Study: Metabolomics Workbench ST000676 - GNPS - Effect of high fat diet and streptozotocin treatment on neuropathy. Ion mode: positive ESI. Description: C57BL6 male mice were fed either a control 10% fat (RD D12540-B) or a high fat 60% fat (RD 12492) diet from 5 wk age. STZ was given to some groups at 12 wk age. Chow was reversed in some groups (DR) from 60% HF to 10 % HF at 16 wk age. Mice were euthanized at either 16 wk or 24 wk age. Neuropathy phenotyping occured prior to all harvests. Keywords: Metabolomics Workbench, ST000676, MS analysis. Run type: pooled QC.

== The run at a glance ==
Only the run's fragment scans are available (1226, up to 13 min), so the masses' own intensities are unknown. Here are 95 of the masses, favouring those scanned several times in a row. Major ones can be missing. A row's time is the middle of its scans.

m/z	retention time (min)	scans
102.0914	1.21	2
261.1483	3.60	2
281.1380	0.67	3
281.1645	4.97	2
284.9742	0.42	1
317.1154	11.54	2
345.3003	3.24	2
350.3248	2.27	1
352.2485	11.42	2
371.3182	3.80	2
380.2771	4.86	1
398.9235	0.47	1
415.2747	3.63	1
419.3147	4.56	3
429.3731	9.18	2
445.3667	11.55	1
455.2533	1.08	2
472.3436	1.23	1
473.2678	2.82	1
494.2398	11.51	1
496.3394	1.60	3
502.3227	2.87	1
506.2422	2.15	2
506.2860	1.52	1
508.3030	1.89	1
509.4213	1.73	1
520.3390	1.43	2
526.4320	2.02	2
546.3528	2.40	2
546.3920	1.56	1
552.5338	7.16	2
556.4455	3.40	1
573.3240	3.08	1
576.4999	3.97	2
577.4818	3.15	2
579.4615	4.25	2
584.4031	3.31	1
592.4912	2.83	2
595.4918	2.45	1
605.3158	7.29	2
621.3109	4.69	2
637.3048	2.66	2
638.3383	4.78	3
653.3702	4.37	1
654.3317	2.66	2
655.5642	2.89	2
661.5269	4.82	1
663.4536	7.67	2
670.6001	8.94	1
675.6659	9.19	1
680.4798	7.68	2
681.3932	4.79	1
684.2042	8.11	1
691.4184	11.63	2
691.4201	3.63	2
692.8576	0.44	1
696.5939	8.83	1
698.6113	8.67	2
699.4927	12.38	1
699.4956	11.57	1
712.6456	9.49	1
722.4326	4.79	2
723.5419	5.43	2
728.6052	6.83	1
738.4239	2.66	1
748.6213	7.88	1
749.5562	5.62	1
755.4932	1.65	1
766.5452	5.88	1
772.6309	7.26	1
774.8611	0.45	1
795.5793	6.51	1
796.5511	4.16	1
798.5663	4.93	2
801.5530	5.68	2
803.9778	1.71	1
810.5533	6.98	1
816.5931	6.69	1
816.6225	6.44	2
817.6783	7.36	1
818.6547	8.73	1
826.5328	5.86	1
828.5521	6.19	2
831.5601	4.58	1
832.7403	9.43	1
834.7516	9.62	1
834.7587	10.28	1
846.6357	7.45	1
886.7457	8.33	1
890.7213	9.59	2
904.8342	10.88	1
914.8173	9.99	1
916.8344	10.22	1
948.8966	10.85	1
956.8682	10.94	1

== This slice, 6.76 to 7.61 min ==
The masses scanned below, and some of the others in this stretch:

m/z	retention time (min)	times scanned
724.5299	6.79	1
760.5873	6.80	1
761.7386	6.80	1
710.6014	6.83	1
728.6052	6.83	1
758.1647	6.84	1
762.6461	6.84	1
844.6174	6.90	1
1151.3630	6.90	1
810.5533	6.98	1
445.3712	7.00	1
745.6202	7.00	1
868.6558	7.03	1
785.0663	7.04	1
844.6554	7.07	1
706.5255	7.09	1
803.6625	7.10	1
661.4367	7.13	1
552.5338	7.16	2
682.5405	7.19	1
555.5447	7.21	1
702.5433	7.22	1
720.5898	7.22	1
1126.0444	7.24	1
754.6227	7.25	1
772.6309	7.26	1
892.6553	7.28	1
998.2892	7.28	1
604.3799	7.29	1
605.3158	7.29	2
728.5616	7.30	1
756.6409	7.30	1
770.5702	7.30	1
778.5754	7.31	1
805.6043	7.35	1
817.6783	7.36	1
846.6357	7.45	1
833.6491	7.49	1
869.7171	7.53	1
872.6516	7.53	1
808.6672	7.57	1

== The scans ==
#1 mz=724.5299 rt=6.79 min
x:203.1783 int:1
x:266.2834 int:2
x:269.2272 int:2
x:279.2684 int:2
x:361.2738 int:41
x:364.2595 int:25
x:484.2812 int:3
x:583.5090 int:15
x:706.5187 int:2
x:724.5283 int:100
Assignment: Tentatively the lipid PE O-36:5 (C41H74NO7P, [M+H]+). Estimated probability 0.59.
Peaks: 266.2834 C18H36N+ | 269.2272 C20H29+ | 361.2738 C23H37O3+ | 364.2595 C18H39NO4P+ | 484.2812 C25H43NO6P+ | 583.5090 C39H67O3+ | 706.5187 C41H73NO6P+ (loss of H2O) | 724.5283 precursor

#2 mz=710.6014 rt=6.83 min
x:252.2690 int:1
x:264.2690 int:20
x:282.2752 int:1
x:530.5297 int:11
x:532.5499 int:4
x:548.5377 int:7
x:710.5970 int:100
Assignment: Tentative formulas, best first: C46H81NO2P+ 0.16.

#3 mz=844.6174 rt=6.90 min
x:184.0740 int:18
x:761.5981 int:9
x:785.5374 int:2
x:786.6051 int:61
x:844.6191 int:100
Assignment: Ion formula probably C48H88NNaO7P+.

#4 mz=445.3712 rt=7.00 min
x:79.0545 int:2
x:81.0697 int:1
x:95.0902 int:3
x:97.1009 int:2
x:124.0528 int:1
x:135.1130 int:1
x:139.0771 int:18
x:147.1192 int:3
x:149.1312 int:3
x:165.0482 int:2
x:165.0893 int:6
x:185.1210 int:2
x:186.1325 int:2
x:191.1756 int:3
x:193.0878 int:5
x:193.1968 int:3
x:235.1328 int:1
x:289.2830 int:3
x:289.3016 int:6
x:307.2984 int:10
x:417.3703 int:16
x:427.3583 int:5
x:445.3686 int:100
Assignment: Ion formula probably C29H49O3+. This scan alone may not settle the call.

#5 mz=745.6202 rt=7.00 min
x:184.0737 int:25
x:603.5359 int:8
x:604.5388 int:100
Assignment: The ion is C42H86N2O6P+.

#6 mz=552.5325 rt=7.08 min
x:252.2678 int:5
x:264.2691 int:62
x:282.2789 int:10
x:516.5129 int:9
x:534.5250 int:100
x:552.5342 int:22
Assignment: Lipid Cer 18:1;O2/17:0 (C35H69NO3, [M+H]+), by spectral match. Double-bond positions are not determined. Compound class: ceramide.
Peaks: 252.2678 C17H34N+ | 264.2691 C18H34N+ | 282.2789 C18H36NO+ | 516.5129 C35H66NO+ (loss of 2 H2O) | 534.5250 C35H68NO2+ (loss of H2O) | 552.5342 precursor

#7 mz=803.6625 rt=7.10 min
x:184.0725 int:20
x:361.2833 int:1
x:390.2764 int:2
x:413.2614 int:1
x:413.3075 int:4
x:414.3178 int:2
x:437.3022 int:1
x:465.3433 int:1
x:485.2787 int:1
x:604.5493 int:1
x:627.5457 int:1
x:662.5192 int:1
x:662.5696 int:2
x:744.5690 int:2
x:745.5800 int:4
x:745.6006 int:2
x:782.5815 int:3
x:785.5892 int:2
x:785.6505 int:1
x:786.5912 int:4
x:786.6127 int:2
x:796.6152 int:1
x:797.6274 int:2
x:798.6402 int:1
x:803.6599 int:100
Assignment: Ion formula probably C45H92N2O7P+. Estimated probability 0.61.
Peaks: 184.0725 C5H15NO4P+ | 361.2833 C22H37N2O2+ | 414.3178 C30H40N+ | 465.3433 C23H50N2O5P+ | 745.5800 C41H82N2O7P+ (loss of C4H10) | 803.6599 precursor

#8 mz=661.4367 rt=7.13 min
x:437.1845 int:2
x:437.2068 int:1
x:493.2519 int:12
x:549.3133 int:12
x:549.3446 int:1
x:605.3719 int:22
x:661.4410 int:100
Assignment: Tentative formulas, best first: C31H65O14+ 0.09. Mass differences fit C4H8 to 605.3719.

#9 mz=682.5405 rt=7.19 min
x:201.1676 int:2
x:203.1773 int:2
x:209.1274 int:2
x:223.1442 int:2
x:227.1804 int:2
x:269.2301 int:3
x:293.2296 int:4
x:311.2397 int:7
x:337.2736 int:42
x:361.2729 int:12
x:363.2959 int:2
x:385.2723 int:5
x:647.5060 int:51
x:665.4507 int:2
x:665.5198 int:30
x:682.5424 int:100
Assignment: diacylglycerol; DG 40:8; C43H68O5; [M+NH4]+.
Peaks: 337.2736 C21H37O3+ | 361.2729 C23H37O3+ | 385.2723 C25H37O3+ | 647.5060 C43H67O4+ (loss of H2O + NH3) | 682.5424 precursor

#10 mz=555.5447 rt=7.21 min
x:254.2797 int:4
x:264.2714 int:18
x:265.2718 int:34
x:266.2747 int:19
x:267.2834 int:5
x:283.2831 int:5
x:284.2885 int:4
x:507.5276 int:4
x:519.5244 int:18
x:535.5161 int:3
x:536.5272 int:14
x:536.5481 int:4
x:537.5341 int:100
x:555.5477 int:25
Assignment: Mass differences fit H2O to 537.5341, 2 H2O to 519.5244.

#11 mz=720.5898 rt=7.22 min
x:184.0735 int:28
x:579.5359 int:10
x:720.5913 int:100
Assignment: Probably PC O-32:0, C40H82NO7P, as [M+H]+. Estimated probability 0.85.
Peaks: 184.0735 C5H15NO4P+ | 579.5359 C37H71O4+ | 720.5913 precursor

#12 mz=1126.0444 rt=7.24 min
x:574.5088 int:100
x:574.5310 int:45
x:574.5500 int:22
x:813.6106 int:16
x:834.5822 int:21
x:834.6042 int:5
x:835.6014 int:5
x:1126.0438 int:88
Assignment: Elutes with scan 6, and the two masses fit one molecule, C35H69NO3, as [M+H]+ there and [2M+Na]+ here. So this ion is probably C70H138N2NaO6+.

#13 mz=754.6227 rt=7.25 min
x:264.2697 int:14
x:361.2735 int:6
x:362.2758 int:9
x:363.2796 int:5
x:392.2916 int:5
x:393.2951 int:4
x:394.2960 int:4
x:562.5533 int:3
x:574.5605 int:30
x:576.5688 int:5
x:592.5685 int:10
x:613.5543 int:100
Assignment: Tentatively the lipid HexCer 38:2;O2 (C44H83NO8, [M+H]+). Estimated probability 0.55.
Peaks: 264.2697 C18H34N+ | 361.2735 C23H37O3+ | 576.5688 C38H74NO2+ | 592.5685 C38H74NO3+ | 613.5543 C41H73O3+

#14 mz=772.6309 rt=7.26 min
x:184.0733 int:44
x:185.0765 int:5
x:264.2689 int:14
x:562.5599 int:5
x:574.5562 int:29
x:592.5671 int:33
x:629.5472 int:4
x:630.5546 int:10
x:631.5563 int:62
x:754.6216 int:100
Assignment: Mass differences fit H2O to 754.6216, C6H12O6 to 592.5671.

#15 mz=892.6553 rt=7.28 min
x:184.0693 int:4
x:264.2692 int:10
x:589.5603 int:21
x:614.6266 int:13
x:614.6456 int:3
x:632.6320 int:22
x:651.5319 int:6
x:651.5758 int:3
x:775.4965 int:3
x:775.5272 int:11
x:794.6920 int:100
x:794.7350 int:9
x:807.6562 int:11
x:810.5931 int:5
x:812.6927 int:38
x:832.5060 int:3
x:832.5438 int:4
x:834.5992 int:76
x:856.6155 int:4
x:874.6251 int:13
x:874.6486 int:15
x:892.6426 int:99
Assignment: C48H94NO11S+; most likely C48H93NO11S as [M+H]+. No structure assigned. Estimated probability 0.92. Likely class: Sphingolipids. This scan alone may not settle the call.
Peaks: 264.2692 C18H34N+ | 614.6266 C42H80NO+ | 632.6320 C42H82NO2+ | 775.5272 C41H77NO10S+• | 794.6920 C48H92NO7+ (loss of H2O4S) | 807.6562 C45H91O11+ (loss of C3H3NS) | 810.5931 C46H84NO8S+ | 812.6927 C48H94NO8+ (loss of SO3) | 874.6251 C48H90O11S+• | 874.6486 C48H92NO10S+ (loss of H2O)

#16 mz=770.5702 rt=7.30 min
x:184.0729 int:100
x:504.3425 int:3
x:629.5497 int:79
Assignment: The ion is C43H81NO8P+. Estimated probability 0.97. Likely class: Glycerophospholipids.
Peaks: 184.0729 C5H15NO4P+ | 629.5497 C41H73O4+

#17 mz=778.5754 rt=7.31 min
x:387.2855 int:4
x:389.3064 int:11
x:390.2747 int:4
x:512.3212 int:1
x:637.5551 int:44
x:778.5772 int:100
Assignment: The ion is C45H81NO7P+. Estimated probability 0.99. Likely class: Glycerophospholipids.
Peaks: 389.3064 C25H41O3+ | 390.2747 C20H41NO4P+ | 637.5551 C43H73O3+ | 778.5772 precursor

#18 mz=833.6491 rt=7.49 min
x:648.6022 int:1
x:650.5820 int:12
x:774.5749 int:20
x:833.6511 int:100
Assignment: Probably SM 42:3;O2, C47H91N2O6P, as [M+Na]+. Estimated probability 0.82.
Peaks: 774.5749 C44H82NNaO6P+ (loss of C3H9N) | 833.6511 precursor

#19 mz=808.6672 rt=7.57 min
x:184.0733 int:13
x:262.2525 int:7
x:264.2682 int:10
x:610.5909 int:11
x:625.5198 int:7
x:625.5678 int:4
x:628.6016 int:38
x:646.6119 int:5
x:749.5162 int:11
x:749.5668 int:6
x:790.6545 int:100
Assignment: C48H90NO8+; most likely C48H89NO8 as [M+H]+. No structure assigned. Estimated probability 0.98. Likely class: Sphingolipids.
Peaks: 262.2525 C18H32N+ | 264.2682 C18H34N+ | 610.5909 C42H76NO+ | 628.6016 C42H78NO2+ | 646.6119 C42H80NO3+ | 790.6545 C48H88NO7+ (loss of H2O)

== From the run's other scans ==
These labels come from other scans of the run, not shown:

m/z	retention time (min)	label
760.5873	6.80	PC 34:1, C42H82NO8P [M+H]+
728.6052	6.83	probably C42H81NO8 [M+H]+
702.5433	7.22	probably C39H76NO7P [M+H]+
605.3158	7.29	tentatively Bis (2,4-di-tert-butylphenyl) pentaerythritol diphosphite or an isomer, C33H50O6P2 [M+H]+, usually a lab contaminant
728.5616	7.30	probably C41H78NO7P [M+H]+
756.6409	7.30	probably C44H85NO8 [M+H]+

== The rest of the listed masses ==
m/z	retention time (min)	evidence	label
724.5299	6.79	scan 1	tentatively PE O-36:5, C41H74NO7P [M+H]+
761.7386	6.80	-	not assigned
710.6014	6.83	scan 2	not assigned
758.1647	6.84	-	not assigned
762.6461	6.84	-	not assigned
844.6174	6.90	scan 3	tentatively C48H88NNaO7P+
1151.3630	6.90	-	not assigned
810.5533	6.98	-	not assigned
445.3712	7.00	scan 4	tentatively C29H49O3+
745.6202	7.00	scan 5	probably C42H86N2O6P+
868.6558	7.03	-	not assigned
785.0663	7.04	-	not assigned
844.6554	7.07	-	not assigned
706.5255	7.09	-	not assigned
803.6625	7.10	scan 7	tentatively C45H92N2O7P+
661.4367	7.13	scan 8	not assigned
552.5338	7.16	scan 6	putatively Cer 18:1;O2/17:0, C35H69NO3 [M+H]+
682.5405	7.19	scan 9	DG 40:8, C43H68O5 [M+NH4]+
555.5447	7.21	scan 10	not assigned
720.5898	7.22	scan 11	likely PC O-32:0, C40H82NO7P [M+H]+
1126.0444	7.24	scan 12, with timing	probably [2M+Na]+ of the molecule that gives 552.5338 (putatively Cer 18:1;O2/17:0)
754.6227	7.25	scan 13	tentatively HexCer 38:2;O2, C44H83NO8 [M+H]+
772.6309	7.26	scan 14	not assigned
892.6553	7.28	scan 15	probably C48H93NO11S [M+H]+
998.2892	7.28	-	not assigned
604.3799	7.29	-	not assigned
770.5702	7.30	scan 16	C43H81NO8P+
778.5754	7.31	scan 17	C45H81NO7P+
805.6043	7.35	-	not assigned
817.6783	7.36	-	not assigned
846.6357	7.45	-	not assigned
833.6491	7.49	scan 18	likely SM 42:3;O2, C47H91N2O6P [M+Na]+
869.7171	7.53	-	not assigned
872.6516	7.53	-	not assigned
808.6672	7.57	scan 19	probably C48H89NO8 [M+H]+

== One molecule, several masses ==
- At 7.16 min, 2 masses probably come from one molecule, putatively Cer 18:1;O2/17:0 (C35H69NO3): 552.5338 [M+H]+ and 1126.0444 [2M+Na]+.